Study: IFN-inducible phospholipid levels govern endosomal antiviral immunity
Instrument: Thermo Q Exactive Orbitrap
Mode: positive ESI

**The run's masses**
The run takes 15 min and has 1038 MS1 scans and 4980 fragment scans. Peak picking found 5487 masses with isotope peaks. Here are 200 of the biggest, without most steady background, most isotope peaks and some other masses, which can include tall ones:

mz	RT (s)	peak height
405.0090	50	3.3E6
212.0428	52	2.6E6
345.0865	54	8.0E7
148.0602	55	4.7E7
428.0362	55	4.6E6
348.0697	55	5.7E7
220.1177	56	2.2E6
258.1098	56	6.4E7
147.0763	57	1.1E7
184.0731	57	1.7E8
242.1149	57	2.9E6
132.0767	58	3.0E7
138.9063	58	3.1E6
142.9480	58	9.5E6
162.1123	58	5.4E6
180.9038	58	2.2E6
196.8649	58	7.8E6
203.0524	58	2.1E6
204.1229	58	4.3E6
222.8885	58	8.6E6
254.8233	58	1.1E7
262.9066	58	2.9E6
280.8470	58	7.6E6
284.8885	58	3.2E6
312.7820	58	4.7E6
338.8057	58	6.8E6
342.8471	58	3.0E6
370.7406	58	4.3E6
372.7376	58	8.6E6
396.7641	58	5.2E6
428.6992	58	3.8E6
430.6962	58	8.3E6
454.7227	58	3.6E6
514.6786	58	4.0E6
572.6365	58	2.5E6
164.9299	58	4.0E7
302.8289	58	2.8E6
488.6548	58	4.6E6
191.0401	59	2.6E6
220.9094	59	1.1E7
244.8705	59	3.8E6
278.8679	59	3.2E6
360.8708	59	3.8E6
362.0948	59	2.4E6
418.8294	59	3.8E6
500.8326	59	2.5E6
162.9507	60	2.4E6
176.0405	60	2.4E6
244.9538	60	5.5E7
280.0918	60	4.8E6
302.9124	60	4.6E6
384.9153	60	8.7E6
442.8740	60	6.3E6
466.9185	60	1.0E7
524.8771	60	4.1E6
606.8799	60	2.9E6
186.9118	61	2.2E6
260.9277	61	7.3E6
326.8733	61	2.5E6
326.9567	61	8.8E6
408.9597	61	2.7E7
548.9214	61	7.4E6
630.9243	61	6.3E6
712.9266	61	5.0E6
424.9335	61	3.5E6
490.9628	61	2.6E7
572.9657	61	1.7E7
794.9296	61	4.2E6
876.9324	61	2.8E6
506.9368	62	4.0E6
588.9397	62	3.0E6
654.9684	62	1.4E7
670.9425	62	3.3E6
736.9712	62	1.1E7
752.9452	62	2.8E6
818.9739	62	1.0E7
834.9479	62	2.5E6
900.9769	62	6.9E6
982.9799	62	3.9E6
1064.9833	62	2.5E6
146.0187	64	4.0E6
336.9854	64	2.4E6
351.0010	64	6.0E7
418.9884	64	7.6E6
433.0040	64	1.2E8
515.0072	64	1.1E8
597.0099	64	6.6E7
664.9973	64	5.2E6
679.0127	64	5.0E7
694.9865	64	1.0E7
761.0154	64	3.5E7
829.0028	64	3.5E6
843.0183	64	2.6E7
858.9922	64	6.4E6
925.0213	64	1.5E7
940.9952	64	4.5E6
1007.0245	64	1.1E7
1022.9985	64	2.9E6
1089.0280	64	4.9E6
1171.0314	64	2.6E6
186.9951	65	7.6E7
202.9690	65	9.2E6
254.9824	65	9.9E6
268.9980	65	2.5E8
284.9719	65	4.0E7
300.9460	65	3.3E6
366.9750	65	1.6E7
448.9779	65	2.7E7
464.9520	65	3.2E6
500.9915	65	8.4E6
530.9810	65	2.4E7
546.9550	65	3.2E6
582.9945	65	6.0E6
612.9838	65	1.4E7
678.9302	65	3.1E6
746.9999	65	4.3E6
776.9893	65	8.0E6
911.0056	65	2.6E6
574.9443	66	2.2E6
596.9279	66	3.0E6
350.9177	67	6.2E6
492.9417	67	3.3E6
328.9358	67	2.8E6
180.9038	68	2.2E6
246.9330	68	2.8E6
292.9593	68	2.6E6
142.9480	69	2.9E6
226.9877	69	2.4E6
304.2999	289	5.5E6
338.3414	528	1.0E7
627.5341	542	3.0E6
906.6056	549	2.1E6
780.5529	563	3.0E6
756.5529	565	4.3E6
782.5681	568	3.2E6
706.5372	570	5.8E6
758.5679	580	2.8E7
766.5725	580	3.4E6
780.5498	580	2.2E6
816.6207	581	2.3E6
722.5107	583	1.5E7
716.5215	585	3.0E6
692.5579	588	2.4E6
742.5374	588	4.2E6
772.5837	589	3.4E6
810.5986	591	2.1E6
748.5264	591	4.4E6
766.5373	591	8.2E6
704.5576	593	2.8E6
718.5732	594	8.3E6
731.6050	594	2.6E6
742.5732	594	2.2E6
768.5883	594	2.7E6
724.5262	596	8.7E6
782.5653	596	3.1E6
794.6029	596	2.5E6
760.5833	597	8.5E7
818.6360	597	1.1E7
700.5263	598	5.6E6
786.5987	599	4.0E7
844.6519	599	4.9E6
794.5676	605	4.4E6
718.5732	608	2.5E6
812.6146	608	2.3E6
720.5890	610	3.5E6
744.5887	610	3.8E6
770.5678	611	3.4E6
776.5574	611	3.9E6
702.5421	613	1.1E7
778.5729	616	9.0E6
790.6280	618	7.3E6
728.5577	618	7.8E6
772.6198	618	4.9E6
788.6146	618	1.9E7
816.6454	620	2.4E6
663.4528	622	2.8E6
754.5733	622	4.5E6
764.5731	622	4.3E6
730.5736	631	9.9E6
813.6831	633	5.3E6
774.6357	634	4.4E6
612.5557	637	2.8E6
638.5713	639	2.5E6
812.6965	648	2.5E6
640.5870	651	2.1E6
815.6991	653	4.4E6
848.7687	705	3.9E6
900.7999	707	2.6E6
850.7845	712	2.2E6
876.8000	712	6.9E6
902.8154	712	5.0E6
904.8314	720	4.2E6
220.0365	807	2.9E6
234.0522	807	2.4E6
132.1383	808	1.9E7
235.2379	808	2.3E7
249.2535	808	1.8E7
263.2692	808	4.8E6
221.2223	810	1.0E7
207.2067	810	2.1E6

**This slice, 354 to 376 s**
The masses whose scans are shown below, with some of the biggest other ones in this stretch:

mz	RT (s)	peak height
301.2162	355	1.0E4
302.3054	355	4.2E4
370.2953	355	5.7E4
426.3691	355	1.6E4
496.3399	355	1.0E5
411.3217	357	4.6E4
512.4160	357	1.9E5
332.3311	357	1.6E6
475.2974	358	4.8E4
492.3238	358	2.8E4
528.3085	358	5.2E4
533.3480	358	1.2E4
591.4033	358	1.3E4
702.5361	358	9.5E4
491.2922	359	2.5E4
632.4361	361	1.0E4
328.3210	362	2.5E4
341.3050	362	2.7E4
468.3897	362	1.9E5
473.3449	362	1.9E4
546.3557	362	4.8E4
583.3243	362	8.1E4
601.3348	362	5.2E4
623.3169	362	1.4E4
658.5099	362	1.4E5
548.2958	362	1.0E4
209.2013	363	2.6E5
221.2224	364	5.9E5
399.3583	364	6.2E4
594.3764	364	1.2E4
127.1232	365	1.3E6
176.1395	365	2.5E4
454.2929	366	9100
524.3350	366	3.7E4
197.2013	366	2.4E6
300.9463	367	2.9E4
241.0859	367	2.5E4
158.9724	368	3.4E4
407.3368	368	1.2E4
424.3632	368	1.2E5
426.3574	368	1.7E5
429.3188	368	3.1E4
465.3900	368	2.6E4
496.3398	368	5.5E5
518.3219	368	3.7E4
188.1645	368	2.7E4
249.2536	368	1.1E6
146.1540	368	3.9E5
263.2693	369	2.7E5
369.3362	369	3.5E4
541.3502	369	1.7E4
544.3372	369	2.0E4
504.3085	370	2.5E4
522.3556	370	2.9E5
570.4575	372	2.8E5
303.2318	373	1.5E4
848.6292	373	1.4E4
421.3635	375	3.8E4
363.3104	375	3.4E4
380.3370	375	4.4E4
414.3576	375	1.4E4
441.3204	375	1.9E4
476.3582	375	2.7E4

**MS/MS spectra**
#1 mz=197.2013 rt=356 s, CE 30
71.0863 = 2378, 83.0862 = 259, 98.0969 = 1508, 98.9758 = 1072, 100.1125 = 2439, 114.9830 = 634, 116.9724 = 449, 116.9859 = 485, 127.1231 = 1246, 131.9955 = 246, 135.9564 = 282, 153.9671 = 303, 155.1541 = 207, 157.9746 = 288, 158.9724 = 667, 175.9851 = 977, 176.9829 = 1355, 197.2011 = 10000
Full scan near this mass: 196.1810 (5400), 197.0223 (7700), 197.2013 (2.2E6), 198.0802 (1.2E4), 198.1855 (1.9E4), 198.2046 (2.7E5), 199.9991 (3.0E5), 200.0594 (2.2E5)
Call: Tentative composition C12H25N2+. The call may need more than this one scan.
Assigned peaks: 197.2011 C12H25N2+ precursor; 155.1541 C9H19N2+ (C3H6 lost); 127.1231 C7H15N2+ (C5H10 lost); 100.1125 C6H14N+ (C6H11N lost); 98.0969 C6H12N+ (C6H13N lost); 83.0862 C6H11+; 71.0863 C5H11+

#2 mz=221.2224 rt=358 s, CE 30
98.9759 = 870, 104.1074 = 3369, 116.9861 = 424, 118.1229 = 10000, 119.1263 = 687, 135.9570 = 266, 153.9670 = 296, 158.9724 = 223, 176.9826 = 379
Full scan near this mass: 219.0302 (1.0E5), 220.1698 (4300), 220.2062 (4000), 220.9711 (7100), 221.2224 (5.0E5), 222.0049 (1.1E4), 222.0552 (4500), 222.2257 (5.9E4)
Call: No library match. Formula: undetermined. Low-mass fragments fit 118.1229 C6H16NO+, 104.1074 C5H14NO+.

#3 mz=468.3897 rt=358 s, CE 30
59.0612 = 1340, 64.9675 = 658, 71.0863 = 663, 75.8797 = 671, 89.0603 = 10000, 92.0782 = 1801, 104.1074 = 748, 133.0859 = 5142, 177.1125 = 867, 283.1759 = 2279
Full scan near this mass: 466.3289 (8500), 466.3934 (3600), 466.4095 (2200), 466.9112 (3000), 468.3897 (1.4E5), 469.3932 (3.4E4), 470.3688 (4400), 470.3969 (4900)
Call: Likely formula C24H50O7 ([M+NH4]+, ion C24H54NO7+). Class: Organooxygen compounds.
Assigned peaks: 283.1759 C12H27O7+; 71.0863 C5H11+
Possible structures for C24H50O7 [M+NH4]+ (probability): Hexaethylene glycol monododecyl ether, CCCCCCCCCCCCOCCOCCOCCOCCOCCOCCO (0.15); CCCCCCCCCCC(C)OCCOCCOCCOCCOCCOCCO (in silico) (0.05); CCCCCCCC(CCCC)OCCOCCOCCOCCOCCOCCO (0.04); none of these (0.76)

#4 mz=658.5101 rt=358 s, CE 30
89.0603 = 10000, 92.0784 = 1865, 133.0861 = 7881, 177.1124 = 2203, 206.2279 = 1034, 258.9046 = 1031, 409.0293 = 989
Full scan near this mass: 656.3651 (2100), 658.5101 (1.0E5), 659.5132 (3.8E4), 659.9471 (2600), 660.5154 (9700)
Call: Likely formula C33H68O11 ([M+NH4]+, ion C33H72NO11+). Class: Organooxygen compounds.
Assigned peaks: 177.1124 C8H17O4+; 133.0861 C6H13O3+; 89.0603 C4H9O2+
Possible structures for C33H68O11 [M+NH4]+ (probability): C13-Alcohol-10-ethoxylate, CCCCCCCCCCCCCOCCOCCOCCOCCOCCOCCOCCOCCOCCOCCO (0.23); CCCCCCCCCCCC(C)OCCOCCOCCOCCOCCOCCOCCOCCOCCOCCO (0.20); CC(C)CCCCCCCCCCOCCOCCOCCOCCOCCOCCOCCOCCOCCOCCO (0.05); none of these (0.52)

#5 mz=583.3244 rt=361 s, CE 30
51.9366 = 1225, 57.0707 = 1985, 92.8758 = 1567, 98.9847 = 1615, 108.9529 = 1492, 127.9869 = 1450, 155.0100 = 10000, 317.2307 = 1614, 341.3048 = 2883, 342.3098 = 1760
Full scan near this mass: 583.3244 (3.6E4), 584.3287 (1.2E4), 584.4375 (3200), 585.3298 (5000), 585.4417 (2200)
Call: Probably LPI 18:0, C27H53O12P, as [M+H-H2O]+. This scan alone may not settle the call.
Assigned peaks: 155.0100 C3H8O5P+; 98.9847 H4O4P+; 57.0707 C4H9+

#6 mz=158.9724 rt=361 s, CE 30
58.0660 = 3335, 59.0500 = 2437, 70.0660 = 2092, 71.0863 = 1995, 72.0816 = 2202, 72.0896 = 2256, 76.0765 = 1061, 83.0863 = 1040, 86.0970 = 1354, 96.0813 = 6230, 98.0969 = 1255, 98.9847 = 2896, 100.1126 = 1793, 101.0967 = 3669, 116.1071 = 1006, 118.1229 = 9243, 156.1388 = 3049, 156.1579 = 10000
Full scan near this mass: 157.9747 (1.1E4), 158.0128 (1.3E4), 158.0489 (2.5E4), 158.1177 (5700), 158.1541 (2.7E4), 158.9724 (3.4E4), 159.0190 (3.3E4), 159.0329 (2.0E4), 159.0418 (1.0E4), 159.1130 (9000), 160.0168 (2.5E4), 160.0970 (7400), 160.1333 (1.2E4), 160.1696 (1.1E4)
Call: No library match. Formula: undetermined. The spectrum may be mixed.

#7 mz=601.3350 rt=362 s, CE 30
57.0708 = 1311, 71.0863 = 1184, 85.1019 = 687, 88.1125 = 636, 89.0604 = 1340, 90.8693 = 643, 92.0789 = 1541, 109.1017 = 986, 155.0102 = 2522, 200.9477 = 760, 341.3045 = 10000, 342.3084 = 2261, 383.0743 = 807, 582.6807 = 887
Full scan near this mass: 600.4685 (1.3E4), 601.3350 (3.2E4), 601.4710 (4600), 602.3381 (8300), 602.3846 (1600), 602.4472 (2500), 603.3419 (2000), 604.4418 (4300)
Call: Ion formula C27H54O12P+; adduct and structure open. This scan alone may not settle the call.

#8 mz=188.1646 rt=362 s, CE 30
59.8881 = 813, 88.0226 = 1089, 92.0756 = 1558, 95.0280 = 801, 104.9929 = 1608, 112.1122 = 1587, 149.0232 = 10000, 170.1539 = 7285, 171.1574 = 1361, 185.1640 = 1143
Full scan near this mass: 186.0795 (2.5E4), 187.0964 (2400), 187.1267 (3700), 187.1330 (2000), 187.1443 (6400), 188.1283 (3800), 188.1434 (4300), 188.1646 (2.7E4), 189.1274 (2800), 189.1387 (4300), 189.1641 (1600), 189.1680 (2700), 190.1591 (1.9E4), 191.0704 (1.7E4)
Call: Ion formula C10H22NO2+; adduct and structure open. This scan alone may not settle the call. Some main peaks are unassigned, so the spectrum may be mixed.

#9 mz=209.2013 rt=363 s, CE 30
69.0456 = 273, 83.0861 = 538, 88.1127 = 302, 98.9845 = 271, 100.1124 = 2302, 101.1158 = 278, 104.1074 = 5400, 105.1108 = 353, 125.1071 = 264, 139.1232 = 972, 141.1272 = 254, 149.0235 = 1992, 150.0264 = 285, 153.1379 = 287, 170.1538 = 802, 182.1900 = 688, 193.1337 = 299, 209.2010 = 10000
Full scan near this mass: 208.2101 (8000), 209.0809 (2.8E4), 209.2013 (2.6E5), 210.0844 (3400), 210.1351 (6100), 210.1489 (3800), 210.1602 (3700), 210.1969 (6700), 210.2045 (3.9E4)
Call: Tentative composition C13H25N2+. The call may need more than this one scan.

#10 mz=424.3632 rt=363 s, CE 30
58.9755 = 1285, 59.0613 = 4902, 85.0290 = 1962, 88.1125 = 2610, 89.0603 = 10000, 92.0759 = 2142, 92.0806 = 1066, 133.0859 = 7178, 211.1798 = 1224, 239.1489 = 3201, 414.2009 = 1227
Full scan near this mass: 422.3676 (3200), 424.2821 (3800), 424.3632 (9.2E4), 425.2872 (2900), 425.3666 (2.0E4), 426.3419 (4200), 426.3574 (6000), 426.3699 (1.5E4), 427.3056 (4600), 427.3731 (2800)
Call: Tentative composition C22H50NO6+.
Assigned peaks: 239.1489 C10H23O6+; 85.0290 C4H5O2+

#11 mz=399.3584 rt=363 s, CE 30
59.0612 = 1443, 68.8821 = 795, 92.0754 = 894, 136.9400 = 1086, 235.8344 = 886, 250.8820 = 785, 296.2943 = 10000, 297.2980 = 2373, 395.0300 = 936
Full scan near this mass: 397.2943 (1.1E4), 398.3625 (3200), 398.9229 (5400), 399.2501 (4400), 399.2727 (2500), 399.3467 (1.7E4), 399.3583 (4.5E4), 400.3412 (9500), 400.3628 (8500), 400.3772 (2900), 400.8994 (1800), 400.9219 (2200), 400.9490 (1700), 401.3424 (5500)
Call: Ion formula C23H47N2O3+; adduct and structure open. This scan alone may not settle the call.

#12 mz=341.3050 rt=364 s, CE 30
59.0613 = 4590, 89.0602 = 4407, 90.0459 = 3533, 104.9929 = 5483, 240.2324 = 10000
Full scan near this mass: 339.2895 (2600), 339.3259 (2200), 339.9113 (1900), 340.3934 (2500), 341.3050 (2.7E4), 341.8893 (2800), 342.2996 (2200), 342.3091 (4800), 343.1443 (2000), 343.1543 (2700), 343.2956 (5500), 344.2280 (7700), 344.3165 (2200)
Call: Tentative composition C21H41O3+. Some main peaks are unassigned, so the spectrum may be mixed.

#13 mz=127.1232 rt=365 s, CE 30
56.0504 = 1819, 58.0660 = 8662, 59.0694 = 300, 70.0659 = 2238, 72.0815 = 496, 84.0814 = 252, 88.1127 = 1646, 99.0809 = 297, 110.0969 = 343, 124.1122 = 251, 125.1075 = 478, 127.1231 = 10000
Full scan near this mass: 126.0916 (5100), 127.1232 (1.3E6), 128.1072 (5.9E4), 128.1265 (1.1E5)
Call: Likely formula C7H14N2 ([M+H]+, ion C7H15N2+).
Assigned peaks: 127.1231 C7H15N2+ precursor; 88.1127 C5H14N+ (C2HN lost); 72.0815 C4H10N+ (C3H5N lost); 70.0659 C4H8N+ (C3H7N lost); 58.0660 C3H8N+ (C4H7N lost); 56.0504 C3H6N+ (C4H9N lost)

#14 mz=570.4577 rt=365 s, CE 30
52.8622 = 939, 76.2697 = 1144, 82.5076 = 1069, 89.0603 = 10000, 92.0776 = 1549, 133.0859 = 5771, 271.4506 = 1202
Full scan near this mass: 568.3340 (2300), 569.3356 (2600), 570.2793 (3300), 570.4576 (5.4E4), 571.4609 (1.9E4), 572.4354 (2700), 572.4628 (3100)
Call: Tentative composition C29H64NO9+.
Assigned peaks: 133.0859 C6H13O3+; 89.0603 C4H9O2+

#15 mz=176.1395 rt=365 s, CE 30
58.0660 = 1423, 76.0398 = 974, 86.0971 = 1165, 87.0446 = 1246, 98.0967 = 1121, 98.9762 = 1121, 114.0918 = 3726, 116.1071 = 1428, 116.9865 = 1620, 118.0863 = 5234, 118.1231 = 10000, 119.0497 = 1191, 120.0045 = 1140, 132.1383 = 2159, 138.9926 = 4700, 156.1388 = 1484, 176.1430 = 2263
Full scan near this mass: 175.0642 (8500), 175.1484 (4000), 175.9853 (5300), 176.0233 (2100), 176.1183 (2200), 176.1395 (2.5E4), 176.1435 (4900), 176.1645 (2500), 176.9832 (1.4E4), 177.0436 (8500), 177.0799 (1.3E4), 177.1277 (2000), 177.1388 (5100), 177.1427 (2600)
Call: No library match. Formula: undetermined. Low-mass fragments fit 132.1383 C7H18NO+, 118.1231 C6H16NO+, 118.0863 C5H12NO2+, 116.1071 C6H14NO+, 114.0918 C6H12NO+, 98.0967 C6H12N+, 87.0446 C4H7O2+, 86.0971 C5H12N+, 76.0398 C2H6NO2+.

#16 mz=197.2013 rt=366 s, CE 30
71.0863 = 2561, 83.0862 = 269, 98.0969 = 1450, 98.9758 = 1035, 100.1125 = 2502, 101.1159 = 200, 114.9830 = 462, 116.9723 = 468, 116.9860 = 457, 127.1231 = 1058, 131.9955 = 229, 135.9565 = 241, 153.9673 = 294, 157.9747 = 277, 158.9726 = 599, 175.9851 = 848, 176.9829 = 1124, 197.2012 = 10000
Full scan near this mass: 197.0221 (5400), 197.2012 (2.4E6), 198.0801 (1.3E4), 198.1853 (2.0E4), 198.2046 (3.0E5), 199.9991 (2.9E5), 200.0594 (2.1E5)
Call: Tentative composition C12H25N2+. The call may need more than this one scan.
Assigned peaks: 197.2012 C12H25N2+ precursor; 127.1231 C7H15N2+ (C5H10 lost); 100.1125 C6H14N+ (C6H11N lost); 98.0969 C6H12N+ (C6H13N lost); 83.0862 C6H11+; 71.0863 C5H11+

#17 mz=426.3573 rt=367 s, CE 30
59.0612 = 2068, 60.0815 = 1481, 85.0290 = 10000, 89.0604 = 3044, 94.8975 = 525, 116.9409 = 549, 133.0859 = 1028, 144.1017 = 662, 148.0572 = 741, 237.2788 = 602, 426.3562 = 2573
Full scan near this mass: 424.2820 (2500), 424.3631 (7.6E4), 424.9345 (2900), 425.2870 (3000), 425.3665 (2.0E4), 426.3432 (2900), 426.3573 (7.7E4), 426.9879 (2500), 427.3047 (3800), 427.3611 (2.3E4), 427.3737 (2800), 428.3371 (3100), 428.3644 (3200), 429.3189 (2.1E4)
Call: Ion formula C25H48NO4+; adduct and structure open.
Assigned peaks: 426.3562 C25H48NO4+ precursor; 144.1017 C7H14NO2+; 85.0290 C4H5O2+; 60.0815 C3H10N+

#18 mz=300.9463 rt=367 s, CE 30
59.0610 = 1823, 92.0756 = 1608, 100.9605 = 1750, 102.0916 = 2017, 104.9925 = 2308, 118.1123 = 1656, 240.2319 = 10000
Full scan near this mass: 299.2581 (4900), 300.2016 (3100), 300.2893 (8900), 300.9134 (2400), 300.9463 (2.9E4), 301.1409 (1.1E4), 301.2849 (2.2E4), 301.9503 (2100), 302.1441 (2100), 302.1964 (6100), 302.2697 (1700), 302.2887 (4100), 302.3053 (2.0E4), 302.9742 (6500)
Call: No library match. Formula: undetermined. Low-mass fragments fit 59.0610 C2H7N2+. The spectrum may be mixed.

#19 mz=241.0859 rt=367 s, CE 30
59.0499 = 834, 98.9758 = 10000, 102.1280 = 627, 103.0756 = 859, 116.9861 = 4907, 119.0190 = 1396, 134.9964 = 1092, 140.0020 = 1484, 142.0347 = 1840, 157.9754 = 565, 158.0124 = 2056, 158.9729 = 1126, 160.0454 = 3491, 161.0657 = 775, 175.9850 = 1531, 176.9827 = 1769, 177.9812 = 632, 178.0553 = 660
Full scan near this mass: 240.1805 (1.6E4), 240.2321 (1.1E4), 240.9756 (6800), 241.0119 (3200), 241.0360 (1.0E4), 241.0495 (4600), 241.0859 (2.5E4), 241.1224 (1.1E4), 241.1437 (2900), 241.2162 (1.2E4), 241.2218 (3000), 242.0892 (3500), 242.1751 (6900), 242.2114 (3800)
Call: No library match. Formula: undetermined. Low-mass fragments fit 103.0756 C5H11O2+, 102.1280 C6H16N+. The spectrum may be mixed.

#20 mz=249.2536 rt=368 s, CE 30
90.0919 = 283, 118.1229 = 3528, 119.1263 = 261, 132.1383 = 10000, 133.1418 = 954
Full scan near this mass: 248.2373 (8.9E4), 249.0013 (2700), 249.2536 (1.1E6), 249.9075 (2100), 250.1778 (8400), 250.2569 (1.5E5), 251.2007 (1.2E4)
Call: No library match. Formula: undetermined. Low-mass fragments fit 132.1383 C7H18NO+, 118.1229 C6H16NO+.

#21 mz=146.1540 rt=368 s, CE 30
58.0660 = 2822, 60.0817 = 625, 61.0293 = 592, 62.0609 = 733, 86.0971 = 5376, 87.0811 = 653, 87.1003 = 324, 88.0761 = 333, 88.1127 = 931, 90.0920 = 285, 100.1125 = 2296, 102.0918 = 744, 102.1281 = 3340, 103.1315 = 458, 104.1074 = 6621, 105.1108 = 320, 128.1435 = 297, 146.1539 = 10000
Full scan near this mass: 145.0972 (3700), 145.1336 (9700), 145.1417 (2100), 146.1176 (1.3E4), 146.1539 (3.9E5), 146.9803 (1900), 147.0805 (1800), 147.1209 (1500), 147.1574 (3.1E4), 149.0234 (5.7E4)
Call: Ion formula C8H20NO+; adduct and structure open.
Assigned peaks: 146.1539 C8H20NO+ precursor; 128.1435 C8H18N+ (H2O lost); 104.1074 C5H14NO+ (C3H6 lost); 102.1281 C6H16N+ (C2H4O lost); 102.0918 C5H12NO+ (C3H8 lost); 100.1125 C6H14N+ (C2H6O lost); 90.0920 C4H12NO+ (C4H8 lost); 88.1127 C5H14N+ (C3H6O lost); 88.0761 C4H10NO+ (C4H10 lost); 87.0811 C5H11O+ (C3H9N lost); 86.0971 C5H12N+ (C3H8O lost); 62.0609 C2H8NO+ (C6H12 lost); 60.0817 C3H10N+ (C5H10O lost); 58.0660 C3H8N+ (C5H12O lost)

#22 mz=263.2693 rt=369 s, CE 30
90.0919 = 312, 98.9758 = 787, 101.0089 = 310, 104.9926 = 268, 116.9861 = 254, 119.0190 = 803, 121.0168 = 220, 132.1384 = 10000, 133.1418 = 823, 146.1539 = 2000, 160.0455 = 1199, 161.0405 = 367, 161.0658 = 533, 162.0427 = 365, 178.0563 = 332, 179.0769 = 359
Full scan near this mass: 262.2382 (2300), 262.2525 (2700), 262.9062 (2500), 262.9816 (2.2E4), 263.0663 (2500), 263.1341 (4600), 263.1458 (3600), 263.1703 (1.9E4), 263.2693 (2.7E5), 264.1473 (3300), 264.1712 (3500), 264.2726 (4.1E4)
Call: Ion formula C14H35N2O2+; adduct and structure open. Another ion of the same compound would help confirm this.
Assigned peaks: 146.1539 C8H20NO+; 132.1384 C7H18NO+

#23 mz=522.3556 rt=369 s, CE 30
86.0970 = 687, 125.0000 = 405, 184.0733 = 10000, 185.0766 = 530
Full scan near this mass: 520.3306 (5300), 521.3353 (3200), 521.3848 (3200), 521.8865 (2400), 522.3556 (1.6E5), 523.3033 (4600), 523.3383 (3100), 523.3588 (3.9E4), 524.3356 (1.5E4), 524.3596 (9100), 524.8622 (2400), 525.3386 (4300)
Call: Ion formula C26H53NO7P+; adduct and structure open.
Assigned peaks: 184.0733 C5H15NO4P+; 125.0000 C2H6O4P+; 86.0970 C5H12N+

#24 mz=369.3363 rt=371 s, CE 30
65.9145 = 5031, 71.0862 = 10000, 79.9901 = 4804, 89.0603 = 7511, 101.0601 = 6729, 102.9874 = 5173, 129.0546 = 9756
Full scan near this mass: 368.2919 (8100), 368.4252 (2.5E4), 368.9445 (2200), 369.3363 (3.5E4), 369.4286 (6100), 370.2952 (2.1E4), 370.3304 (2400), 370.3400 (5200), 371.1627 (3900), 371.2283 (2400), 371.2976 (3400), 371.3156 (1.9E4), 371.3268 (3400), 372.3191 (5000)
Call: Ion formula C23H45O3+; adduct and structure open. This scan alone may not settle the call.
Assigned peaks: 129.0546 C6H9O3+; 101.0601 C5H9O2+; 71.0862 C5H11+

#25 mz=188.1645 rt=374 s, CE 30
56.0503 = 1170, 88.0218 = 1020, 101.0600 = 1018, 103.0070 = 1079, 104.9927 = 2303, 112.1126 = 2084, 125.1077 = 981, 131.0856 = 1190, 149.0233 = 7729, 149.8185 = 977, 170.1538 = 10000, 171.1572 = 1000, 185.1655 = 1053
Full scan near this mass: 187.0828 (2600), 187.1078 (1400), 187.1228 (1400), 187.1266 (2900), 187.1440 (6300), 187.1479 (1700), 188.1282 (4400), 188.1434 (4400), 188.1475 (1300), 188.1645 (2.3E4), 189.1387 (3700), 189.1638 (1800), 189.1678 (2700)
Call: Ion formula C10H22NO2+; adduct and structure open.

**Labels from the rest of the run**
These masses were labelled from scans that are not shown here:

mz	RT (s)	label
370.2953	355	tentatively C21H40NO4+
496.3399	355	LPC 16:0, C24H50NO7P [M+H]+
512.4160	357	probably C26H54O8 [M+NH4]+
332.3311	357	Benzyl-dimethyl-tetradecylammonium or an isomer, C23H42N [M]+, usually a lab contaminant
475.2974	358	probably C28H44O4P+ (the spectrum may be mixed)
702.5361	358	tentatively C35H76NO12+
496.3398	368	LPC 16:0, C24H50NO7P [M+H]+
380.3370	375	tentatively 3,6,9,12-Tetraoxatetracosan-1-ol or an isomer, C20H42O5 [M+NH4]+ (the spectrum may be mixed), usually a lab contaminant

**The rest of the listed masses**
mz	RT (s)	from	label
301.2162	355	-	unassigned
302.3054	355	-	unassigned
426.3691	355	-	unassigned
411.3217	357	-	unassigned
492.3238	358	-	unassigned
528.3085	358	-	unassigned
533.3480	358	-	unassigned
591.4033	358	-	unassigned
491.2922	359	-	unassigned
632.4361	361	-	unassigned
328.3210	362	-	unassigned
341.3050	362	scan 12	tentatively C21H41O3+ (the spectrum may be mixed)
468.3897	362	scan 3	probably C24H50O7 [M+NH4]+
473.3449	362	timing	probably [M+Na]+ of the molecule that gives 468.3897 (C24H50O7)
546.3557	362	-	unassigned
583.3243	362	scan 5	likely LPI 18:0, C27H53O12P [M+H-H2O]+
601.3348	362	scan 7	probably C27H54O12P+
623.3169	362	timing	probably [M+Na]+ of the molecule that gives 583.3243 (likely LPI 18:0)
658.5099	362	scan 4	probably C33H68O11 [M+NH4]+
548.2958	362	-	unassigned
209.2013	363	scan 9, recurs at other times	tentatively C13H25N2+ (perhaps background, or a peak's tail)
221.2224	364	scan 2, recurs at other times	unassigned (perhaps background, or a peak's tail)
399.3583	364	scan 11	probably C23H47N2O3+
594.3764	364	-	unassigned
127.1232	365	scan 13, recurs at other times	probably C7H14N2 [M+H]+ (perhaps background, or a peak's tail)
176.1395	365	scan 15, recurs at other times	unassigned (perhaps background, or a peak's tail)
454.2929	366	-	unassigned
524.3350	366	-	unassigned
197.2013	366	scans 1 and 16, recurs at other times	tentatively C12H25N2+ (perhaps background, or a peak's tail)
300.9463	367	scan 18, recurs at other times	unassigned (perhaps background, or a peak's tail)
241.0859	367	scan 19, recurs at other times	unassigned (perhaps background, or a peak's tail)
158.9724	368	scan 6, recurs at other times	unassigned (perhaps background, or a peak's tail)
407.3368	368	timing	probably [M+H]+ of the molecule that gives 424.3632 (tentatively C22H46O6)
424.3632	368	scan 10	tentatively C22H50NO6+, which with 407.3368 and 429.3188 fits [M+NH4]+ of C22H46O6
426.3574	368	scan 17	C25H48NO4+
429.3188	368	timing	probably [M+Na]+ of the molecule that gives 424.3632 (tentatively C22H46O6)
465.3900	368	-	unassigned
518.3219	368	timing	probably [M+Na]+ of the molecule that gives 496.3398 (LPC 16:0)
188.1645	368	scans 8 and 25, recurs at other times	probably C10H22NO2+ (the spectrum may be mixed) (perhaps background, or a peak's tail)
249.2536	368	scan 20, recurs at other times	unassigned (perhaps background, or a peak's tail)
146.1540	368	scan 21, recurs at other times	C8H20NO+ (perhaps background, or a peak's tail)
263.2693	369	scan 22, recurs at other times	probably C14H35N2O2+ (perhaps background, or a peak's tail)
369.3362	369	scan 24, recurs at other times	probably C23H45O3+ (perhaps background, or a peak's tail)
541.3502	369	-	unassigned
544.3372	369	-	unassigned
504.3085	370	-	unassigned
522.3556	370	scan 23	C26H53NO7P+
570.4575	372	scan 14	tentatively C29H64NO9+
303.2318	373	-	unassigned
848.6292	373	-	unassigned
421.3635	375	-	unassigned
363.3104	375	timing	probably [M+H]+ of the molecule that gives 380.3370 (tentatively 3,6,9,12-Tetraoxatetracosan-1-ol or an isomer), usually a lab contaminant
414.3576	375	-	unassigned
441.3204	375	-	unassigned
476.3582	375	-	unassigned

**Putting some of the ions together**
- At 362 s, 2 masses probably come from one molecule, likely LPI 18:0 (C27H53O12P): 583.3243 [M+H-H2O]+ and 623.3169 [M+Na]+.
- At 362 s, 2 masses probably come from one molecule, C24H50O7: 468.3897 [M+NH4]+ and 473.3449 [M+Na]+.
- At 368 s, 2 masses probably come from one molecule, LPC 16:0 (C24H50NO7P): 496.3398 [M+H]+ and 518.3219 [M+Na]+.
- At 368 s, 3 masses probably come from one molecule, C22H46O6: 424.3632 [M+NH4]+, 407.3368 [M+H]+ and 429.3188 [M+Na]+.
- At 375 s, 2 masses probably come from one molecule, tentatively 3,6,9,12-Tetraoxatetracosan-1-ol or an isomer (C20H42O5), usually a lab contaminant: 380.3370 [M+NH4]+ and 363.3104 [M+H]+.